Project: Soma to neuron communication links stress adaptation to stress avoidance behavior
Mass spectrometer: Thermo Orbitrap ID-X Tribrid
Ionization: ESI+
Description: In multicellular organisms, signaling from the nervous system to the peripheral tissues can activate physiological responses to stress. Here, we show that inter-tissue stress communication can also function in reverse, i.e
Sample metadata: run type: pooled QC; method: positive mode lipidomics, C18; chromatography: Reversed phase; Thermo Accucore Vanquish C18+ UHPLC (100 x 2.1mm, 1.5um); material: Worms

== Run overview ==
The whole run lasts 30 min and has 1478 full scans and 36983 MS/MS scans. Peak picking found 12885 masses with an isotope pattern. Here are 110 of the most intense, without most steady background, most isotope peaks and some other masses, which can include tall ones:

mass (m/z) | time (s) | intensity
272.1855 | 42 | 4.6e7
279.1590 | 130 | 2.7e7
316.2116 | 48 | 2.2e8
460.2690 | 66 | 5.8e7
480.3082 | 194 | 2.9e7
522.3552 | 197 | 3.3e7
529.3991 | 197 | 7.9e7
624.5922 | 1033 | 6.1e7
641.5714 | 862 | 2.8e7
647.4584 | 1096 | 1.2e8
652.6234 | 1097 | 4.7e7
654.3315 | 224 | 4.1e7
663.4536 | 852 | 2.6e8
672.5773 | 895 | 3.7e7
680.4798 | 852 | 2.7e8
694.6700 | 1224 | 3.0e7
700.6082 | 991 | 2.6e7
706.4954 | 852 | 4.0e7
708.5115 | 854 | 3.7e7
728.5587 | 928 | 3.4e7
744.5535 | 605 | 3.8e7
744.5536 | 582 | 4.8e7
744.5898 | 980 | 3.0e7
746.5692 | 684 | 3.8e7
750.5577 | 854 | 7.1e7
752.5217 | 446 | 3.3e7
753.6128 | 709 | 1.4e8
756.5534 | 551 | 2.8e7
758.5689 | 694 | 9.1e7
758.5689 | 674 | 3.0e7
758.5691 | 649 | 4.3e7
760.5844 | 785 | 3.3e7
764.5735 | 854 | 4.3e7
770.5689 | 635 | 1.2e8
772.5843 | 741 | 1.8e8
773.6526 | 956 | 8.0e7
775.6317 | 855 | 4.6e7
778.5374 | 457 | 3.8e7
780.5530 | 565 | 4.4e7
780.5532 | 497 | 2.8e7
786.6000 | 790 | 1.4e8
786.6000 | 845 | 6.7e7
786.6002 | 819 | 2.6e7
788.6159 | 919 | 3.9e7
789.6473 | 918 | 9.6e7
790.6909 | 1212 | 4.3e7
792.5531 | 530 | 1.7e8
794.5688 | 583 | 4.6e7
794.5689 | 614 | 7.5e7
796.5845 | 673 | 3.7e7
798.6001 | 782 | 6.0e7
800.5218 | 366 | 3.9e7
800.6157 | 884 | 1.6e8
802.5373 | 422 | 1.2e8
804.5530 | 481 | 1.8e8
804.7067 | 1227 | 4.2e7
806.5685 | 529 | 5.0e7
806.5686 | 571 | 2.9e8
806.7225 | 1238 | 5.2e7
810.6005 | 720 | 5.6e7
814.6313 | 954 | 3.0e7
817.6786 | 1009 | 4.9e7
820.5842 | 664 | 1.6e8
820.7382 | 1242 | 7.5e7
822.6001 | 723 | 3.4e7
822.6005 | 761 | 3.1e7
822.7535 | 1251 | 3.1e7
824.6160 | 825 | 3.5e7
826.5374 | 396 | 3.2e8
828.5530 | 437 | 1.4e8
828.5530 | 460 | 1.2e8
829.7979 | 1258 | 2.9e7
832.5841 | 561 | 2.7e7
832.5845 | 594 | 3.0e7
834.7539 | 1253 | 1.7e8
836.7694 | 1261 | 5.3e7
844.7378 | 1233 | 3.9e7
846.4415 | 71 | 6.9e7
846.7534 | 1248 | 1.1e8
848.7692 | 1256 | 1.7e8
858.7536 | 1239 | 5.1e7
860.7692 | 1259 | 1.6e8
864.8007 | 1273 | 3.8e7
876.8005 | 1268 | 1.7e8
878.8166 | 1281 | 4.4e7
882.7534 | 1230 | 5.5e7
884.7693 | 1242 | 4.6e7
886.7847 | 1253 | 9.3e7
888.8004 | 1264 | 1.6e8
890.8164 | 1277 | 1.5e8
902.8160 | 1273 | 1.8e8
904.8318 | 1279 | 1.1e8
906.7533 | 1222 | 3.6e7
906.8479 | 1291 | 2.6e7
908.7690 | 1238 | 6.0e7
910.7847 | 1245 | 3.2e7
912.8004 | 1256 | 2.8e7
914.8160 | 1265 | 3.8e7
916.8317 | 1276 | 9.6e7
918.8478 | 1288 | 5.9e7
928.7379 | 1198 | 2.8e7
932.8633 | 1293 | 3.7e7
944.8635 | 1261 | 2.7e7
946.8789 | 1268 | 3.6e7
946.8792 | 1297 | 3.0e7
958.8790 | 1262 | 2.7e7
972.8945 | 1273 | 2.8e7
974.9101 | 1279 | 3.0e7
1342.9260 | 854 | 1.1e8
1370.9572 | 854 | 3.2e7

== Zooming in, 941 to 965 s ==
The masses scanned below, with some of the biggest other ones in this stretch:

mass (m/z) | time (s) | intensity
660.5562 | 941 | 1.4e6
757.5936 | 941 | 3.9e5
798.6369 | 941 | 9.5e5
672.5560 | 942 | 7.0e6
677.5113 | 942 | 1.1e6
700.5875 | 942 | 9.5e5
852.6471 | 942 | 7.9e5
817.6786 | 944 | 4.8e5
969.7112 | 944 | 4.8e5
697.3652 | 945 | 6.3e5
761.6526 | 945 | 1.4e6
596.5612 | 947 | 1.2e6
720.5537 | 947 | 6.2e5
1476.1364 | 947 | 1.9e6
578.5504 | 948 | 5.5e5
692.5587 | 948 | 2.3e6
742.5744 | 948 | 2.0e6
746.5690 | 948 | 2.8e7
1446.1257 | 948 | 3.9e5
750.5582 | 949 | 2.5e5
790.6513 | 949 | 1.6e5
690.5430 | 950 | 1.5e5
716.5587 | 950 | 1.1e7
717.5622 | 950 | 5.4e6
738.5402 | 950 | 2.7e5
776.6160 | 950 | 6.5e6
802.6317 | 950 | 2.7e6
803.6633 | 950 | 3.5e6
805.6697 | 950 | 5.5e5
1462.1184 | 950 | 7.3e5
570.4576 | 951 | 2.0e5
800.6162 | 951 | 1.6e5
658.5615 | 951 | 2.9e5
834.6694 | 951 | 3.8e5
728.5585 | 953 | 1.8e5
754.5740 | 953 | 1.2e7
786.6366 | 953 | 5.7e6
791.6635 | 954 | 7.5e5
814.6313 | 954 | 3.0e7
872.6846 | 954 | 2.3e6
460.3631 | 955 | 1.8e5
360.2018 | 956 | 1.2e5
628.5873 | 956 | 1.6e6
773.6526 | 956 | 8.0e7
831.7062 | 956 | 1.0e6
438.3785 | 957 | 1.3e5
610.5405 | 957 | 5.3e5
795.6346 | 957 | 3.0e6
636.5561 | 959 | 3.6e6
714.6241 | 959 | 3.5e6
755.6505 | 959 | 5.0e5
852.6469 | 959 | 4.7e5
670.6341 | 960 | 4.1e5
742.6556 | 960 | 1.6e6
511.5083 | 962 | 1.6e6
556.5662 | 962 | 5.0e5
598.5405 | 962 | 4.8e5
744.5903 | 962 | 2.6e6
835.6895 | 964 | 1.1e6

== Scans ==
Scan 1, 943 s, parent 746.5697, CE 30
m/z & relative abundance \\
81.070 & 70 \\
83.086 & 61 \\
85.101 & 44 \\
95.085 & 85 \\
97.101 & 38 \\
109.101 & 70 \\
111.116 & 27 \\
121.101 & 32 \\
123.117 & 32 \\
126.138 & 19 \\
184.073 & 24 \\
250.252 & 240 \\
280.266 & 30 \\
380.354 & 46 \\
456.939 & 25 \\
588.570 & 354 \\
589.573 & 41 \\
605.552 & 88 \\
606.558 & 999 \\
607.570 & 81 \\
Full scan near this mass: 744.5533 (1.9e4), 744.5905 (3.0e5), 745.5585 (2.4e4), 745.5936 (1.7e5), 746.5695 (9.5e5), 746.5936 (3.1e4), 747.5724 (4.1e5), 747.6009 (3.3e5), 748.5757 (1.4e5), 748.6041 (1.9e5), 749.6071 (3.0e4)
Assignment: Likely the lipid PE 36:1 (C41H80NO8P, [M+H]+). Confidence 0.89.
Peaks:
  81.070 C6H9+
  83.086 C6H11+
  85.101 C6H13+
  95.085 C7H11+
  109.101 C8H13+
  250.252 C17H32N+
  588.570 C39H74NO2+
  606.558 C35H77NO4P+

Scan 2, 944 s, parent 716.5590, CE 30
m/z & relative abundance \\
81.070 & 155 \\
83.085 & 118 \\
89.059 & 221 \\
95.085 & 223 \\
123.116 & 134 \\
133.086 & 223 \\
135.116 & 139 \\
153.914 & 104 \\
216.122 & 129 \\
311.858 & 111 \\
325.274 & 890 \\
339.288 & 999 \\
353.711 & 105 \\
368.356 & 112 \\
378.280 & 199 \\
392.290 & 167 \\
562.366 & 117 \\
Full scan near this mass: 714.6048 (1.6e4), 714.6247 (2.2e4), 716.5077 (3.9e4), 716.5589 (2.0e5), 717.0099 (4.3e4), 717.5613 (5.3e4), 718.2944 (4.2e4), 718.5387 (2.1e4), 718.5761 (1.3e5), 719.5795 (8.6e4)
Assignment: The ion is C40H79NO7P+. Confidence 0.97. Class: Glycerophospholipids. This scan alone may not settle the call.
Peaks:
  81.070 C6H9+
  83.085 C6H11+
  95.085 C7H11+
  123.116 C9H15+
  135.116 C10H15+
  216.122 C10H18NO4+
  325.274 C20H37O3+
  339.288 C21H39O3+
  392.290 C24H40O4+•

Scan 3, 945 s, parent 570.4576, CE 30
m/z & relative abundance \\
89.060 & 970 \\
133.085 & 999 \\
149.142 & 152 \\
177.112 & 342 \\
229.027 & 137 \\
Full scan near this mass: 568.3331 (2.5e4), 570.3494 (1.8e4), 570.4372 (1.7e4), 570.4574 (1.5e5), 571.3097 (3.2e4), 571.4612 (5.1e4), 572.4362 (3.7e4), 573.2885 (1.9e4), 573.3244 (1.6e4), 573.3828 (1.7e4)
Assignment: Likely formula C29H60O9 ([M+NH4]+, ion C29H64NO9+). Confidence 0.86. Class: Organooxygen compounds. This scan alone may not settle the call.
Chance of each structure for C29H60O9 [M+NH4]+:
  CCCCCCCCCCCCCOCCOCCOCCOCCOCCOCCOCCOCCO (0.29)
  CC(C)CCCCCCCCCCOCCOCCOCCOCCOCCOCCOCCOCCO (0.04)
  CCCCCCCCCCCCOCC(C)OCCOCCOCCOCCOCCOCCOCCO (0.03)
  not listed (0.64)
Peaks:
  89.060 C4H9O2+
  133.085 C6H13O3+
  177.112 C8H17O4+

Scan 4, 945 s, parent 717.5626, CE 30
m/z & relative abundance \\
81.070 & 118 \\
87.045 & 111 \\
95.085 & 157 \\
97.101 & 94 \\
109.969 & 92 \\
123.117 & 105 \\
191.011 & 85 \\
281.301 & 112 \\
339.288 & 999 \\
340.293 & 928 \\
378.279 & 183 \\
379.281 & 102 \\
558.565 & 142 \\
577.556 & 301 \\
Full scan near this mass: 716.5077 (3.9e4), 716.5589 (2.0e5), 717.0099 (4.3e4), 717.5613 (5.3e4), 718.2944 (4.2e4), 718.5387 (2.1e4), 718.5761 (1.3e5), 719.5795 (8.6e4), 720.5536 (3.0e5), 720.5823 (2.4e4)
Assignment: The ion is C40H79NO7P+. What was isolated is the M+1 isotope of that ion. The spectrum may be mixed.

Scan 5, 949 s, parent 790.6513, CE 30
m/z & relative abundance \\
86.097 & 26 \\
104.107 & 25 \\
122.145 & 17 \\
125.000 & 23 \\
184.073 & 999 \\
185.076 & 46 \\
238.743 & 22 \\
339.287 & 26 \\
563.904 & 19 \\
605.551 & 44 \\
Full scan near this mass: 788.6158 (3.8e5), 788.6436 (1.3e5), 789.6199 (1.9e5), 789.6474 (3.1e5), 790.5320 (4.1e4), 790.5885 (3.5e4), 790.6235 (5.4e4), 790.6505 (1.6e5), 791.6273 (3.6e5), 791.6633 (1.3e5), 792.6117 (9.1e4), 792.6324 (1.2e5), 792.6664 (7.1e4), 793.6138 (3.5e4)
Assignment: Likely the lipid PC O-36:2 (C44H86NO7P, [M+NH4]+). What was isolated is the M+1 isotope of that ion. Confidence 0.73.

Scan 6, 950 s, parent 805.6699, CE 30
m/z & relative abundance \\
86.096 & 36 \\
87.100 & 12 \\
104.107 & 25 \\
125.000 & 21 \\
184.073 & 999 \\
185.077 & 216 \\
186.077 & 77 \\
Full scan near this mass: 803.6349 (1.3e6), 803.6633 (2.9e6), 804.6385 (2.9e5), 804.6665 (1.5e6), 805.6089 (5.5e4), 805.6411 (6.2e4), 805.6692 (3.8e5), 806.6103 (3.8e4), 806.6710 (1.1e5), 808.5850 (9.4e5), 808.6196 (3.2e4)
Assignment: Best ion formula, uncertain: C45H92N2O7P+. What was isolated is the M+2 isotope of that ion. Confidence 0.68.

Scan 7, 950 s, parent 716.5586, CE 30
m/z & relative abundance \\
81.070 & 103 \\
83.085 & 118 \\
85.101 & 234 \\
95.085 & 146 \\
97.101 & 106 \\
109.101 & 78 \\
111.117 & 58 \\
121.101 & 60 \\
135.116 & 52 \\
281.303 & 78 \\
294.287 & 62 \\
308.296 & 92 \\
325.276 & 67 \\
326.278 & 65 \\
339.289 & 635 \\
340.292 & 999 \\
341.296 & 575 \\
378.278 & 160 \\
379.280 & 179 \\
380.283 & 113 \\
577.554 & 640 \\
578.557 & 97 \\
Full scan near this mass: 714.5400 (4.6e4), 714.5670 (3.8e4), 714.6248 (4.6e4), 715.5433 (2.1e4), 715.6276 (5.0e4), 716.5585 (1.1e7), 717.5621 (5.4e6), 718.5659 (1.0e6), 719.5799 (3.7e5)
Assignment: The ion is C40H79NO7P+. Confidence 0.99. Class: Glycerophospholipids.
Peaks:
  81.070 C6H9+
  83.085 C6H11+
  85.101 C6H13+
  95.085 C7H11+
  97.101 C7H13+
  109.101 C8H13+
  111.117 C8H15+
  121.101 C9H13+
  135.116 C10H15+
  339.289 C21H39O3+
  378.278 C26H36NO+
  577.554 C38H73O3+

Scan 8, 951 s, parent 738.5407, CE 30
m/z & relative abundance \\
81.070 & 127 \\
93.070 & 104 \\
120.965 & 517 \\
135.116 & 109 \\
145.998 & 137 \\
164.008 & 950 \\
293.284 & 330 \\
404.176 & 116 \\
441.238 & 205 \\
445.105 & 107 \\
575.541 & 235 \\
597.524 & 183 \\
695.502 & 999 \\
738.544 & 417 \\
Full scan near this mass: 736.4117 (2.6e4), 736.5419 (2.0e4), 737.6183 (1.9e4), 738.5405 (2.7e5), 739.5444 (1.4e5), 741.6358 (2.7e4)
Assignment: The ion is C40H78NNaO7P+.

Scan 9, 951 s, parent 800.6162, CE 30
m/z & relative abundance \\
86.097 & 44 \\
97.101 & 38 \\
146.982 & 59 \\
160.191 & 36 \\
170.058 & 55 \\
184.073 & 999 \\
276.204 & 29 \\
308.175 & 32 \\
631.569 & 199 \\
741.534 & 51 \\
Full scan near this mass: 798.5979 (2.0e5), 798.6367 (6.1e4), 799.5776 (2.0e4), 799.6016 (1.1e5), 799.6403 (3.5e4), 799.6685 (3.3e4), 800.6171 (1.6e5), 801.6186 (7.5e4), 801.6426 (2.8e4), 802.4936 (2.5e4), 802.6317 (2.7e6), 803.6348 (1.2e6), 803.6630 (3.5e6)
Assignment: [M+H]+ of C45H86NO8P; a weak lead is CCCCCC=CCC=CCCCCCCCC(=O)OC(COC(=O)CCCCCCCCCCCCCCCCCCC)COP(=O)(O)OCCN(C)C or something close to it. Confidence 0.52. Class: Glycerophospholipids.
Peaks:
  86.097 C5H12N+
  170.058 C4H13NO4P+
  184.073 C5H15NO4P+
  631.569 C44H73NO+•

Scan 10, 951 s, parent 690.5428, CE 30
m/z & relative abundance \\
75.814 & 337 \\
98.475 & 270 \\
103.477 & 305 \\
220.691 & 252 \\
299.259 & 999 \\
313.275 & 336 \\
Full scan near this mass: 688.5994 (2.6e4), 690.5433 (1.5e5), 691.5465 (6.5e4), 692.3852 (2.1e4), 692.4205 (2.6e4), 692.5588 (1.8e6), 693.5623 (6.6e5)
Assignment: The ion is C38H77NO7P+. This scan alone may not settle the call.

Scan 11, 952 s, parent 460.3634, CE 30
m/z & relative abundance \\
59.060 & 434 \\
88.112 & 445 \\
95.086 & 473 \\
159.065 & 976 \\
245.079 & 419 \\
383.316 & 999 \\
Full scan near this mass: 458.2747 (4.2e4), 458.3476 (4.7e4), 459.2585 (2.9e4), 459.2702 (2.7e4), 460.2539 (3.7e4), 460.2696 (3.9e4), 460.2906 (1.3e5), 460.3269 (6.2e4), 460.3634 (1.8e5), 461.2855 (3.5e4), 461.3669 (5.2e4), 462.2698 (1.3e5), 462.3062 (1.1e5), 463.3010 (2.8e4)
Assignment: The ion is C25H50NO6+. Confidence 0.93. Class: Glycerolipids. The spectrum may be mixed.
Peaks:
  95.086 C7H11+
  159.065 C7H11O4+

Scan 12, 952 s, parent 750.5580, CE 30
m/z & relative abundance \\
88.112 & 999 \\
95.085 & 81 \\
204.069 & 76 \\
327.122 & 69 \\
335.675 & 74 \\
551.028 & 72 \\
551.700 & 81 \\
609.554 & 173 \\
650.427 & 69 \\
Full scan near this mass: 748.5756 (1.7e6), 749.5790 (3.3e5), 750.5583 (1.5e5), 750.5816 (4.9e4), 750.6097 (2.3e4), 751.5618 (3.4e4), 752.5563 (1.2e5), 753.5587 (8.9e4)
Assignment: Fragments with one fitting formula: 95.085 C7H11+, 88.112 C5H14N+.

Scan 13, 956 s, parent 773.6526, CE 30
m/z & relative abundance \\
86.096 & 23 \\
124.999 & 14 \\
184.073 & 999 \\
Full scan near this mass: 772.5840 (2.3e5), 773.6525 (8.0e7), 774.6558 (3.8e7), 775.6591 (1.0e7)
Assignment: Lipid SM 39:1;O2 (C44H89N2O6P, [M+H]+); chains and positions are not fixed. Confidence 0.97.
Peaks:
  184.073 C5H15NO4P+

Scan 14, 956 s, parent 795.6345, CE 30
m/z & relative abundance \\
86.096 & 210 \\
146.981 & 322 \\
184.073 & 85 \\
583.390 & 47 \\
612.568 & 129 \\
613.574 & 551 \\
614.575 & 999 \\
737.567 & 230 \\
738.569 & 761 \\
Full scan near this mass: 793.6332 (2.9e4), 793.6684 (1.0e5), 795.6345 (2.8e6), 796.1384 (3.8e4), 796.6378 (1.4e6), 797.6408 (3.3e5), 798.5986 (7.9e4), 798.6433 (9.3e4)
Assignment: Elutes with scan 13, and the two masses fit one molecule, C44H89N2O6P, as [M+H]+ there and [M+Na]+ here. That would make the ion C44H89N2NaO6P+.
Peaks:
  86.096 C5H12N+
  146.981 C2H5NaO4P+
  612.568 C39H75NNaO2+

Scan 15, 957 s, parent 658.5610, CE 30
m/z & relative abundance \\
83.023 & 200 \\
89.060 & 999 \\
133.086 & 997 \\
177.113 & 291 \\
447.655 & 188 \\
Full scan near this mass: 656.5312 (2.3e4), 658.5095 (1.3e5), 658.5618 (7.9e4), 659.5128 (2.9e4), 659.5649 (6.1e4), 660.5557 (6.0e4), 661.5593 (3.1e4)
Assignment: Likely formula C38H72O7 ([M+NH4]+, ion C38H76NO7+). This scan alone may not settle the call. Confidence 0.81. The spectrum may be mixed.
Chance of each structure for C38H72O7 [M+NH4]+:
  CCCCCCCCCCCCCCCC(=O)OCC(OC(=O)CCCCCCCCCCCCCCC)C1OCC(O)C1O (in silico) (0.06)
  CC(C)CCCCCCCCCCCCC(=O)OCC(OC(=O)CCCCCCCCCCCCC(C)C)C1OCC(O)C1O (in silico) (0.05)
  CCCCCCCCCCCCCCCC(=O)OC(CO)C1OCC(O)C1OC(=O)CCCCCCCCCCCCCCC (0.03)
  not listed (0.86)

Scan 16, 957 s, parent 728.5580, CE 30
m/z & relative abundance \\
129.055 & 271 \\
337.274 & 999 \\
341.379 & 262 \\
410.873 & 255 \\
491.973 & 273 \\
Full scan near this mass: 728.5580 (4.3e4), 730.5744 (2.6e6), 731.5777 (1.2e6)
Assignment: Best ion formula, uncertain: C41H79NO7P+. Confidence 0.85. Class: Glycerophospholipids.
Peaks:
  129.055 C6H9O3+
  337.274 C21H37O3+

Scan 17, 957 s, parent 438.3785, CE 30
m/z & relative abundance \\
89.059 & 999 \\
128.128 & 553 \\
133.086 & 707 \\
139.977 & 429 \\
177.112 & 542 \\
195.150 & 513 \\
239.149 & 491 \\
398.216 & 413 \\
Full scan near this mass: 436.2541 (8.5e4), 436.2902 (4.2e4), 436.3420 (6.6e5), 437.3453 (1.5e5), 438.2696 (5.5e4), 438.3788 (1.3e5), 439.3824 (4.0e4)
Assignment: Best ion formula, uncertain: C23H52NO6+. This scan alone may not settle the call. Confidence 0.83.
Chance of each structure for C23H48O6 [M+NH4]+:
  2-[2-[2-[2-(2-tridecoxyethoxy)ethoxy]ethoxy]ethoxy]ethanol, CCCCCCCCCCCCCOCCOCCOCCOCCOCCO (0.08)
  CCC(CCCCCCOCCOCCOCCOCCOCCO)CC(C)C (0.04)
  CC(C)CC(C)CCCC(C)CCOCCOCCOCCOCCOCCO (0.03)
  not listed (0.85)
Peaks:
  239.149 C10H23O6+

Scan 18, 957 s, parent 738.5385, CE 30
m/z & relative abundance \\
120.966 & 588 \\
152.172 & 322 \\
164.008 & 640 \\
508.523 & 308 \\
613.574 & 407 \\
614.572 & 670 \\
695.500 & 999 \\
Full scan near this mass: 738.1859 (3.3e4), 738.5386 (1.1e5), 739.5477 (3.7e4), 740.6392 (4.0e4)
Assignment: Best ion formula, uncertain: C40H78NNaO7P+. This scan alone may not settle the call.

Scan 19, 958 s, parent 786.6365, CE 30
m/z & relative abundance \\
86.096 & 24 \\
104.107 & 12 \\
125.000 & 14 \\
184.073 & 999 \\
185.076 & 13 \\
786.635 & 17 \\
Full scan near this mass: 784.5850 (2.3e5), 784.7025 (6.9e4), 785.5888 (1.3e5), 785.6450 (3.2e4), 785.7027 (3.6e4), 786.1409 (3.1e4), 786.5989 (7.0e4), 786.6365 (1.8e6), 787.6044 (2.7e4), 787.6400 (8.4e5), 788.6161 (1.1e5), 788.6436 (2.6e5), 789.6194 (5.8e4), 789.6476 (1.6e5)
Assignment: Best ion formula, uncertain: C45H89NO7P+. Confidence 0.88. Class: Glycerophospholipids.
Peaks:
  184.073 C5H15NO4P+
  786.635 C45H89NO7P+ (precursor)

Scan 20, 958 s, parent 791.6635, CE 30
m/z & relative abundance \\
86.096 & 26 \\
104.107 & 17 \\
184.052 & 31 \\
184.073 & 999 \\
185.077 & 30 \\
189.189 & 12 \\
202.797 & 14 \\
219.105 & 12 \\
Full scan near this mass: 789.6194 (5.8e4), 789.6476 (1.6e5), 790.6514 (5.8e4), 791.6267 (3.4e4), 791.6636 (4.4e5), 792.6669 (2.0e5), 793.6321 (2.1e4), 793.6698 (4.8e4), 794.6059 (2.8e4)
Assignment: Best ion formula, uncertain: C44H92N2O7P+. Confidence 0.72.
Peaks:
  184.073 C5H15NO4P+

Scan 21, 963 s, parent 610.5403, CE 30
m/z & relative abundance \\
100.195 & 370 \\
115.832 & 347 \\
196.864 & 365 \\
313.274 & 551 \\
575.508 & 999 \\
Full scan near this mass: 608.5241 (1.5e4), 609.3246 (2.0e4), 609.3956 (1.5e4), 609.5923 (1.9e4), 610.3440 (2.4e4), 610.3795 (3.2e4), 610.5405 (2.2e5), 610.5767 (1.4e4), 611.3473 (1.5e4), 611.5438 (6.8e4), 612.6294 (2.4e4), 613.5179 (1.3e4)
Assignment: Best ion formula, uncertain: C37H72NO5+.

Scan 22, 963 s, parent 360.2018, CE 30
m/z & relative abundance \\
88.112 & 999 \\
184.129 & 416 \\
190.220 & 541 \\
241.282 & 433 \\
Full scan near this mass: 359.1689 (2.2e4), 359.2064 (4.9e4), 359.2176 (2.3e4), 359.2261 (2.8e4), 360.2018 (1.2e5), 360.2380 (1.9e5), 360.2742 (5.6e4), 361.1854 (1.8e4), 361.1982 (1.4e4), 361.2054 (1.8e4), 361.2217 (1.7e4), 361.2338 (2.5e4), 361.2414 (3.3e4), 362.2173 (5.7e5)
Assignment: Best ion formula, uncertain: C17H30NO7+. Another ion of the same compound would help confirm this. Much of the strong signal is not assigned to this ion. The spectrum may be mixed.

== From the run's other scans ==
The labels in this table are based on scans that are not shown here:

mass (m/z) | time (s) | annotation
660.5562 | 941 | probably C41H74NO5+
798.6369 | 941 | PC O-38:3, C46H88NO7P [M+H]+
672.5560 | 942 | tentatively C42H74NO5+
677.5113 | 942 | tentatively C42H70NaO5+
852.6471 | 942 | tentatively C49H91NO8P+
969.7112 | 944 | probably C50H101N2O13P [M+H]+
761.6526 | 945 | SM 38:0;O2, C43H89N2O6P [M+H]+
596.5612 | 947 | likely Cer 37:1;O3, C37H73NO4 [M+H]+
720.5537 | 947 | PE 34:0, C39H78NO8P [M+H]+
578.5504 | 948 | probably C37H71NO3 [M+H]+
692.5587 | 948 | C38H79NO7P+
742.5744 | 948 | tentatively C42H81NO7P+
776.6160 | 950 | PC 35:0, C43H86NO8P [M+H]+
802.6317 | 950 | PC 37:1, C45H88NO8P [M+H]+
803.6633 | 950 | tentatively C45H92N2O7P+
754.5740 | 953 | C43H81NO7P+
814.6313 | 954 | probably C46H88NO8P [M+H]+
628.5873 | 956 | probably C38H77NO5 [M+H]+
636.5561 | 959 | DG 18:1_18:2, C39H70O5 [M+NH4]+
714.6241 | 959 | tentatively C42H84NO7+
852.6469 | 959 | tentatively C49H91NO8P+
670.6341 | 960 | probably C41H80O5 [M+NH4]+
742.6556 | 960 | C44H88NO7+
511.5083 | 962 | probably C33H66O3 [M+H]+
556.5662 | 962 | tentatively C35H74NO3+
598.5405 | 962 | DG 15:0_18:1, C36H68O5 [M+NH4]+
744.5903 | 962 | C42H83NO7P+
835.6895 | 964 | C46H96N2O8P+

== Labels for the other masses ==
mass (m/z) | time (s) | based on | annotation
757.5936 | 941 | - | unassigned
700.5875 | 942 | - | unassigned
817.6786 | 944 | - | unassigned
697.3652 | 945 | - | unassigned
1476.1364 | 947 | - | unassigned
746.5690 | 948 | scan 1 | likely PE 36:1, C41H80NO8P [M+H]+
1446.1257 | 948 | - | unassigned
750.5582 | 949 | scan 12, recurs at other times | unassigned (perhaps background, or a peak's tail)
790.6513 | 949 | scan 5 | perhaps an isotope peak of C44H90N2O7P+
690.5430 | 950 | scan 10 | probably C38H77NO7P+
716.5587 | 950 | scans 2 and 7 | probably C40H79NO7P+
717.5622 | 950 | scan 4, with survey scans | probably an isotope peak of 716.5587
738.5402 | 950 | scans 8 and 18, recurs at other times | probably C40H78NNaO7P+ (perhaps background, or a peak's tail)
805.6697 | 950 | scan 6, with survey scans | probably an isotope peak of 803.6633
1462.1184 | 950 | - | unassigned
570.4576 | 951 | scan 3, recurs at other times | probably C29H60O9 [M+NH4]+ (perhaps background, or a peak's tail)
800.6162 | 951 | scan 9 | tentatively CCCCCC=CCC=CCCCCCCCC(=O)OC(COC(=O)CCCCCCCCCCCCCCCCCCC)COP(=O)(O)OCCN(C)C or an isomer, C45H86NO8P [M+H]+
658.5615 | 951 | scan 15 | probably C38H72O7 [M+NH4]+ (the spectrum may be mixed)
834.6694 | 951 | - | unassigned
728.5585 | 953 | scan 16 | tentatively C41H79NO7P+
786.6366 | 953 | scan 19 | tentatively C45H89NO7P+
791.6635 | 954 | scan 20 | tentatively C44H92N2O7P+
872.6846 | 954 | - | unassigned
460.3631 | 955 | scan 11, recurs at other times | C25H50NO6+ (the spectrum may be mixed) (perhaps background, or a peak's tail)
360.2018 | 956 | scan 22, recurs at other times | tentatively C17H30NO7+ (the spectrum may be mixed) (perhaps background, or a peak's tail)
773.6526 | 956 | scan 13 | SM 39:1;O2, C44H89N2O6P [M+H]+
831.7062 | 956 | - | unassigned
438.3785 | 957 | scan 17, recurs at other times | tentatively C23H52NO6+ (perhaps background, or a peak's tail)
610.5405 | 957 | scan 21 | tentatively C37H72NO5+
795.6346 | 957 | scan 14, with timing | probably [M+Na]+ of the molecule that gives 773.6526 (SM 39:1;O2)
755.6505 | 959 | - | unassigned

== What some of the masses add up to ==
- At 956 s, 2 masses probably come from one molecule, SM 39:1;O2 (C44H89N2O6P): 773.6526 [M+H]+ and 795.6346 [M+Na]+.